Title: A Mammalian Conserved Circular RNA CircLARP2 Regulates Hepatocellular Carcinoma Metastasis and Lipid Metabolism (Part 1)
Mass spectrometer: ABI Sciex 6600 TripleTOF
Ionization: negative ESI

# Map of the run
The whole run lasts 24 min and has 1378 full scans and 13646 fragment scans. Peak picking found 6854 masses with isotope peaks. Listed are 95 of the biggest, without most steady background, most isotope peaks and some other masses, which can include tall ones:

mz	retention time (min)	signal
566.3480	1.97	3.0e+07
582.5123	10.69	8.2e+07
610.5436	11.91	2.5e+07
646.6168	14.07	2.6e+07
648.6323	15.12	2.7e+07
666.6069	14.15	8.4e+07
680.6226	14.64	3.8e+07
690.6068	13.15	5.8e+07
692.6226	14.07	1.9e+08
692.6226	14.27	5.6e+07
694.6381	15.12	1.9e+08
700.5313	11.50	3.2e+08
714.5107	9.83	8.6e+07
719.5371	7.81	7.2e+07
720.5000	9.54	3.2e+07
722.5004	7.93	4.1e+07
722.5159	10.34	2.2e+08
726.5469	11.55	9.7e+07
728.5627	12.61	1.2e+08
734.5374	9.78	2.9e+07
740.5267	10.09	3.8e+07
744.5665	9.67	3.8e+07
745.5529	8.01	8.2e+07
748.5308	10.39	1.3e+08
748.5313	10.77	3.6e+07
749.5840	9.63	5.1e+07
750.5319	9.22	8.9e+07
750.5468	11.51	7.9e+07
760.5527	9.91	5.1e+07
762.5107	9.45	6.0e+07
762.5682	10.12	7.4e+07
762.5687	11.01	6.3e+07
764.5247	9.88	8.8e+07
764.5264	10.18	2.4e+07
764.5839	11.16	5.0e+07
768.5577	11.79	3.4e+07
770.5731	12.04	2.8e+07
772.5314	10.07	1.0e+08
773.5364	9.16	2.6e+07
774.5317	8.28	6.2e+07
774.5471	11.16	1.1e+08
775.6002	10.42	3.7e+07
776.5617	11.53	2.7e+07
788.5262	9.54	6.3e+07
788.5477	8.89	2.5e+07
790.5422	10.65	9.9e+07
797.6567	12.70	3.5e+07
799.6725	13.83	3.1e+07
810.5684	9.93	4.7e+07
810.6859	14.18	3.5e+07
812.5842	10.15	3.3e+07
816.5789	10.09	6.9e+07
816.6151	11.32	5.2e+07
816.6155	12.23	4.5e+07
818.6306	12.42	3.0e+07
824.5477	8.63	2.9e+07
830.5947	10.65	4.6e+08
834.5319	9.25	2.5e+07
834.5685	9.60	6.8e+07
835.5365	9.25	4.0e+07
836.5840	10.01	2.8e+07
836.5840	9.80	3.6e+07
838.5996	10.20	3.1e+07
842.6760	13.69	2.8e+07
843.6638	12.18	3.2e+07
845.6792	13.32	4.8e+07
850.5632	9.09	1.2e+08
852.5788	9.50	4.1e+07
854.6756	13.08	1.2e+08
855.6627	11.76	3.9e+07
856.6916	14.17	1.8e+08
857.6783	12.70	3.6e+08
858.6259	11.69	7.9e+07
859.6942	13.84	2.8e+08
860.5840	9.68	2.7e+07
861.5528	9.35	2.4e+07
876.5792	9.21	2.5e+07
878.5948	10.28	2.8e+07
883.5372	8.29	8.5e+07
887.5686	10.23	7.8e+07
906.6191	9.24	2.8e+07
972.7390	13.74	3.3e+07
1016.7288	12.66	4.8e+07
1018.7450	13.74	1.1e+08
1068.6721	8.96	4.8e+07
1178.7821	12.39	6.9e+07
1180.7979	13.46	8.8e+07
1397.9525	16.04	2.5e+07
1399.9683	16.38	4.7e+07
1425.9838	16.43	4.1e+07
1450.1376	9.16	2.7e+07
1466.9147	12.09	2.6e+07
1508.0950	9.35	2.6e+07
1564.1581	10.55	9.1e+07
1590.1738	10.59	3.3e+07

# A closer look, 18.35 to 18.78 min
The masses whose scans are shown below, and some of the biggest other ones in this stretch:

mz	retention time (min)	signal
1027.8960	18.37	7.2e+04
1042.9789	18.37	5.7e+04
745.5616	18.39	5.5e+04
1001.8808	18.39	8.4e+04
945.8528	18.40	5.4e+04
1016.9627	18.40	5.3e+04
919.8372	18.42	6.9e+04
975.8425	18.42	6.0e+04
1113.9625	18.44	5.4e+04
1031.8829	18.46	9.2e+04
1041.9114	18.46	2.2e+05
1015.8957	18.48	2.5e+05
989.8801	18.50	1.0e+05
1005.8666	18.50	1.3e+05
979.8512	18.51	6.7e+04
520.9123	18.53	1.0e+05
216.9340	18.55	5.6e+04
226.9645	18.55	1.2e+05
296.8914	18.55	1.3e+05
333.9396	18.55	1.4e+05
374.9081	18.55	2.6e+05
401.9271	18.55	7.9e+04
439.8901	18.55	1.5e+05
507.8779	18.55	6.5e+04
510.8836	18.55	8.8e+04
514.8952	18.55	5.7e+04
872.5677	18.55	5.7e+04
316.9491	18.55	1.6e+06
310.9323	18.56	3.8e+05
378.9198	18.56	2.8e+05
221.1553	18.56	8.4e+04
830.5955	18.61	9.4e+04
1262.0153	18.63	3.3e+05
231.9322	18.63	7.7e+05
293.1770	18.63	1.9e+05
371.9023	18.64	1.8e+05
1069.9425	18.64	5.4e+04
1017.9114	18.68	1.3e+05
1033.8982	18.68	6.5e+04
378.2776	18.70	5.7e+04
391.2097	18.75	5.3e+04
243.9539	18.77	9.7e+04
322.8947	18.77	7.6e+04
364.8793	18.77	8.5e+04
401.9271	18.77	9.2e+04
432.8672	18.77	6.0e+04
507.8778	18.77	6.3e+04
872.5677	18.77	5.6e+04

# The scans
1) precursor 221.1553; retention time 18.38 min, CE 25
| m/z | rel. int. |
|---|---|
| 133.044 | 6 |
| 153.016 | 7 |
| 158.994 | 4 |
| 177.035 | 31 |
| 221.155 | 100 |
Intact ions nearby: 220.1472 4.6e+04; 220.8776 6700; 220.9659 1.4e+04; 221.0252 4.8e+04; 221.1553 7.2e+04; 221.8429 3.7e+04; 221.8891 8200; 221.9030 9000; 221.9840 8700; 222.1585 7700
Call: Composition C14H21O2-; not identified further. May be an in-source fragment. The spectrum may be mixed.

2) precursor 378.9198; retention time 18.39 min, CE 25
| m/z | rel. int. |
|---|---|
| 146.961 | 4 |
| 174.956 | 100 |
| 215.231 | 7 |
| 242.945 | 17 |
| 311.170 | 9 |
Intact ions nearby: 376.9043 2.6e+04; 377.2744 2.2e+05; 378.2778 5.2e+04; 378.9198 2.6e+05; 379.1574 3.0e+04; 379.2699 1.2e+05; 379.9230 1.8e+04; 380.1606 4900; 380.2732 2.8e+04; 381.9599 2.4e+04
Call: Likely inorganic or metal-containing ion.

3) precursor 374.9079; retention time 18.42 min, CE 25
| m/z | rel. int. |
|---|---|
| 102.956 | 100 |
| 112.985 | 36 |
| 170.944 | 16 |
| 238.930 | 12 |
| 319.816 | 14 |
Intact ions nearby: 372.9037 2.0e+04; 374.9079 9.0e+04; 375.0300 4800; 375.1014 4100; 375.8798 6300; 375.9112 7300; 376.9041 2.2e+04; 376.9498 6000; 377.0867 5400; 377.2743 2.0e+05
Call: Reads as salt cluster ion (C5H5O10ClNa5-).

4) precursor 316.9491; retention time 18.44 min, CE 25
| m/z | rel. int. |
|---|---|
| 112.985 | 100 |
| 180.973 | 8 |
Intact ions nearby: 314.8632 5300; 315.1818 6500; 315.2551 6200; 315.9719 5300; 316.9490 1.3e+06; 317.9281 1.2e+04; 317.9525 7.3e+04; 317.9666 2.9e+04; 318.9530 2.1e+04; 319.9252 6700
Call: Reads as salt cluster ion (C5HO6F6Na2-).

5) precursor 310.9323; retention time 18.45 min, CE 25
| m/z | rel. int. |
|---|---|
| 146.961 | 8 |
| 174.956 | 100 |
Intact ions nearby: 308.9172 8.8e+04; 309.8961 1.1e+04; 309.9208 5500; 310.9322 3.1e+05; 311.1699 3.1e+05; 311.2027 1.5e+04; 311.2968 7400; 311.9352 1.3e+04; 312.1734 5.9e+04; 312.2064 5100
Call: Likely inorganic or metal-containing ion. The spectrum may be mixed.

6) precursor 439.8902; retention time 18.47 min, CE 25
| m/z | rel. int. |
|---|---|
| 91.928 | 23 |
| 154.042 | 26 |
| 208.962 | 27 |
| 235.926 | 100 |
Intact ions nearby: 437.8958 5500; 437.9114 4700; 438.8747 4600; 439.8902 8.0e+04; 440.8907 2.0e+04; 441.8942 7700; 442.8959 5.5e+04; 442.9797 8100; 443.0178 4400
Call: Likely inorganic or metal-containing ion.

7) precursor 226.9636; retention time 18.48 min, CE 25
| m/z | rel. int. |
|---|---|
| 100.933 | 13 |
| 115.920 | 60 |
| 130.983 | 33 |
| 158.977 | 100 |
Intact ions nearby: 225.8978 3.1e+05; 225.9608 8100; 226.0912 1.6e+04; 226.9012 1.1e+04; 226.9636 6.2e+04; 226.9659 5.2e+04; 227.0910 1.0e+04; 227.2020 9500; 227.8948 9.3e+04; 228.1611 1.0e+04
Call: Likely inorganic or metal-containing ion. The spectrum may be mixed.

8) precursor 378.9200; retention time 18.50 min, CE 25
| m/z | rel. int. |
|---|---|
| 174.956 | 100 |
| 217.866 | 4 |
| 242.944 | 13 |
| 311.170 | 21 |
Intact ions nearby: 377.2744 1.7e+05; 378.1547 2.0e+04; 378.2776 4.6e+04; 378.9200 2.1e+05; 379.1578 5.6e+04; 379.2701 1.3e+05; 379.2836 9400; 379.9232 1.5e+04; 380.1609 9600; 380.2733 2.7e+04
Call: Likely inorganic or metal-containing ion. A better scan would help confirm this.

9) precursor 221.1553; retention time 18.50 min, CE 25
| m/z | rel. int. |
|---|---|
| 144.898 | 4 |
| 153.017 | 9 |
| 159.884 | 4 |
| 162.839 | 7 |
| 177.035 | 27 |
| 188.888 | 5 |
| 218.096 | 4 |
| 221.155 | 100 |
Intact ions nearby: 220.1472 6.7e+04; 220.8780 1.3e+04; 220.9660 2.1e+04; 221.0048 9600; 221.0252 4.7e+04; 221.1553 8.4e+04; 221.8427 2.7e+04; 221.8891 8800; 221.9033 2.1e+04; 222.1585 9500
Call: Composition C14H21O2-; not identified further. May be an in-source fragment. The spectrum may be mixed.

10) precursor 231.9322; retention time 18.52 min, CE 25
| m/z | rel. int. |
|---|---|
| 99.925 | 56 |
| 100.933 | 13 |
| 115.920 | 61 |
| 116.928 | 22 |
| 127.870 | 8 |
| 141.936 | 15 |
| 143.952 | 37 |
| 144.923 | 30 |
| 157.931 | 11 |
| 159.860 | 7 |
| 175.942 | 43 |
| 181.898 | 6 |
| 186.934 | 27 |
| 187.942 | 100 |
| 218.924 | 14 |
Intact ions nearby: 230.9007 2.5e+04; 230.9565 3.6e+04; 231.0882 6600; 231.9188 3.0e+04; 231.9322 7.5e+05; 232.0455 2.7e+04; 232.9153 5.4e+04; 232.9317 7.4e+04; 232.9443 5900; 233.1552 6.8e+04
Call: Likely inorganic or metal-containing ion.

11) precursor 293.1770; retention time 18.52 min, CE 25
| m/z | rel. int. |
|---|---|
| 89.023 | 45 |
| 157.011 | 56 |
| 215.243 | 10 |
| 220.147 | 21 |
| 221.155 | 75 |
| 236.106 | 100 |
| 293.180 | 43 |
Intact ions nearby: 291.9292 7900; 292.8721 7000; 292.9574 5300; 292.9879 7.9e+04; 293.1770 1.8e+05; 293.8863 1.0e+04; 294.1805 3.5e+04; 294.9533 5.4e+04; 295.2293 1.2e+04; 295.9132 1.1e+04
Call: Ion C17H25O4-, likely [M-H]- of C17H26O4; structure open.
Fragment ions: 293.180 C17H25O4- precursor | 236.106 C13H16O4-• | 221.155 C14H21O2- | 220.147 C14H20O2-•

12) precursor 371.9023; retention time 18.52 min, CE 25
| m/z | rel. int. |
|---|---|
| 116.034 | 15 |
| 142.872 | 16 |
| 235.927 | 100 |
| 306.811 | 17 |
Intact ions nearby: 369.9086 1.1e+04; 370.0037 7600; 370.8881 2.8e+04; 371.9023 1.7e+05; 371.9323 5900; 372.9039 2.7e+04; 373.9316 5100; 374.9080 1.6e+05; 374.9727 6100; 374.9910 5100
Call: Likely inorganic or metal-containing ion.

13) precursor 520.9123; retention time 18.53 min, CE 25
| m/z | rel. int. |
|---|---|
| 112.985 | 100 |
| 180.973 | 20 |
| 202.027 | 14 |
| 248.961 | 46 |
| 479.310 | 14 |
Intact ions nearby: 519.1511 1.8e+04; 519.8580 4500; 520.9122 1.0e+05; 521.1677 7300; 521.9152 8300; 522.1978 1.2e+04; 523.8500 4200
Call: Likely inorganic or metal-containing ion.

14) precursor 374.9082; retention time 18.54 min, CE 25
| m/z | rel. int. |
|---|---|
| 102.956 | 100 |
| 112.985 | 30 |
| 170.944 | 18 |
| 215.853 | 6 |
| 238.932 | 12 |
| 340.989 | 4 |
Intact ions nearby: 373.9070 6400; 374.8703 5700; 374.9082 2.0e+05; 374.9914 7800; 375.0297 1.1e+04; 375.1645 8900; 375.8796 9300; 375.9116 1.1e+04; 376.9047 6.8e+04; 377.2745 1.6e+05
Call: Reads as salt cluster ion (C5H5O10ClNa5-).

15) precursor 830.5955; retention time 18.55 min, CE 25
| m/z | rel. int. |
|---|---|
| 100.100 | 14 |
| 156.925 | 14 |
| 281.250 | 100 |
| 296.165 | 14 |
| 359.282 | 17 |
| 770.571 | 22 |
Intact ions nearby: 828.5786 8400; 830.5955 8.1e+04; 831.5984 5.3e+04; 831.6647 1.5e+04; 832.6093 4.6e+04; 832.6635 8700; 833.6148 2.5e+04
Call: phosphatidylcholine; PC 18:1_18:1; C44H84NO8P; [M+HCOO]-.
Fragment ions: 770.571 C43H81NO8P- | 359.282 C20H39O5- | 296.165 C12H27NO5P- | 281.250 C18H33O2-

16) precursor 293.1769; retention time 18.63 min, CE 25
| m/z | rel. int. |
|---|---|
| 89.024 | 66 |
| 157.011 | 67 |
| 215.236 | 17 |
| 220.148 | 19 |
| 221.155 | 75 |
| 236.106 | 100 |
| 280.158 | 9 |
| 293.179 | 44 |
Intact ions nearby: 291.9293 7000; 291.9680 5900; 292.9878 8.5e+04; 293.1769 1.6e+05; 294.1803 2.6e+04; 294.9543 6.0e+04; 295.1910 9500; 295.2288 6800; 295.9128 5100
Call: Ion C17H25O4-, likely [M-H]- of C17H26O4; structure open.
Fragment ions: 293.179 C17H25O4- precursor | 236.106 C13H16O4-• | 221.155 C14H21O2- | 220.148 C14H20O2-•

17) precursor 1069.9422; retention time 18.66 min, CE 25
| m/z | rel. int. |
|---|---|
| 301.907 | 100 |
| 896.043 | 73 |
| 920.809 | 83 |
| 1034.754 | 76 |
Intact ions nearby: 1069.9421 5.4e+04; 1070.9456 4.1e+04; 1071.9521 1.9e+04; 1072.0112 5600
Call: Tentative composition C68H125O8-. Some main peaks are unassigned, so the spectrum may be mixed.

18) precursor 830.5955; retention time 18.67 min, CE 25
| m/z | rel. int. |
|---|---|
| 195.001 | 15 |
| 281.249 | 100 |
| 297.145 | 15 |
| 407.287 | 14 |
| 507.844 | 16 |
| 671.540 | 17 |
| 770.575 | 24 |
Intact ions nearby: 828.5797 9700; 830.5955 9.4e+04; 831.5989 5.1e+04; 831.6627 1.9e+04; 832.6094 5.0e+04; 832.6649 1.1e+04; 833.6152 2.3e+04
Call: [M+HCOO]- of PC 18:1_18:1, C44H84NO8P (rule-based lipid annotation).
Fragment ions: 671.540 C39H76O6P- | 281.249 C18H33O2-

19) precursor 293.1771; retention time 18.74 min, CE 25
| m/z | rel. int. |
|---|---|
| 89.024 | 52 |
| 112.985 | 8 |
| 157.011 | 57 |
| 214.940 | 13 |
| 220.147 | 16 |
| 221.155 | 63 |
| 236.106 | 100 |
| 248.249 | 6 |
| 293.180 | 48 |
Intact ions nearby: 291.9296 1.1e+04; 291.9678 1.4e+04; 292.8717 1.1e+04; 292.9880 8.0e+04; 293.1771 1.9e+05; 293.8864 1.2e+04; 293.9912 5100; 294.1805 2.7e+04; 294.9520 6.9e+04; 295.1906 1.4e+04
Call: Ion C17H25O4-, likely [M-H]- of C17H26O4; structure open.
Fragment ions: 293.180 C17H25O4- precursor | 236.106 C13H16O4-• | 221.155 C14H21O2- | 220.147 C14H20O2-•

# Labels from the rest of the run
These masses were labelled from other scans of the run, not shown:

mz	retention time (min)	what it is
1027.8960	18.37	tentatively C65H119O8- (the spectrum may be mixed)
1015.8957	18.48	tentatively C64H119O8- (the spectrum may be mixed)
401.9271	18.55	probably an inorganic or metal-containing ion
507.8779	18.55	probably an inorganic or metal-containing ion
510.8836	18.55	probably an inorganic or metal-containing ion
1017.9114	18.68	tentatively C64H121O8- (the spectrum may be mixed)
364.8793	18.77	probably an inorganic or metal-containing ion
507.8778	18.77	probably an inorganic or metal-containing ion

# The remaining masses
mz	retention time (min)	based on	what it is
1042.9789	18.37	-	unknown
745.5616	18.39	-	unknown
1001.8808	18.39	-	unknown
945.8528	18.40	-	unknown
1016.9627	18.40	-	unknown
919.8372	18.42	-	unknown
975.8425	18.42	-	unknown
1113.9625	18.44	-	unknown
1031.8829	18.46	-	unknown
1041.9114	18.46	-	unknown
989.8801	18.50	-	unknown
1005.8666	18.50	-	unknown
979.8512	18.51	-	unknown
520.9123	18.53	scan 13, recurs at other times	probably an inorganic or metal-containing ion (perhaps background, or a peak's tail)
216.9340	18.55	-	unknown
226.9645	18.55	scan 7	probably an inorganic or metal-containing ion
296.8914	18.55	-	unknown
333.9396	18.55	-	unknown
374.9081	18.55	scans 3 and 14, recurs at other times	probably a salt cluster ion (perhaps background, or a peak's tail)
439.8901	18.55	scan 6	probably an inorganic or metal-containing ion
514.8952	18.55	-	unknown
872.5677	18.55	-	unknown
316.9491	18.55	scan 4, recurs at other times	probably a salt cluster ion (perhaps background, or a peak's tail)
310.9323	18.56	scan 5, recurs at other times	probably an inorganic or metal-containing ion (perhaps background, or a peak's tail)
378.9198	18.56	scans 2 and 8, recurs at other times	probably an inorganic or metal-containing ion (perhaps background, or a peak's tail)
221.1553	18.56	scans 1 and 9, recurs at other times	probably C14H21O2- (the spectrum may be mixed) (perhaps background, or a peak's tail)
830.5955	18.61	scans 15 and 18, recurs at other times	PC 18:1_18:1, C44H84NO8P [M+HCOO]- (perhaps background, or a peak's tail)
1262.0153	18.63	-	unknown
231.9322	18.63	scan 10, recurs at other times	probably an inorganic or metal-containing ion (perhaps background, or a peak's tail)
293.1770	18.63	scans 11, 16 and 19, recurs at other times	probably C17H26O4 [M-H]- (perhaps background, or a peak's tail)
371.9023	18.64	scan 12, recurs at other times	probably an inorganic or metal-containing ion (perhaps background, or a peak's tail)
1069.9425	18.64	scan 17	tentatively C68H125O8- (the spectrum may be mixed)
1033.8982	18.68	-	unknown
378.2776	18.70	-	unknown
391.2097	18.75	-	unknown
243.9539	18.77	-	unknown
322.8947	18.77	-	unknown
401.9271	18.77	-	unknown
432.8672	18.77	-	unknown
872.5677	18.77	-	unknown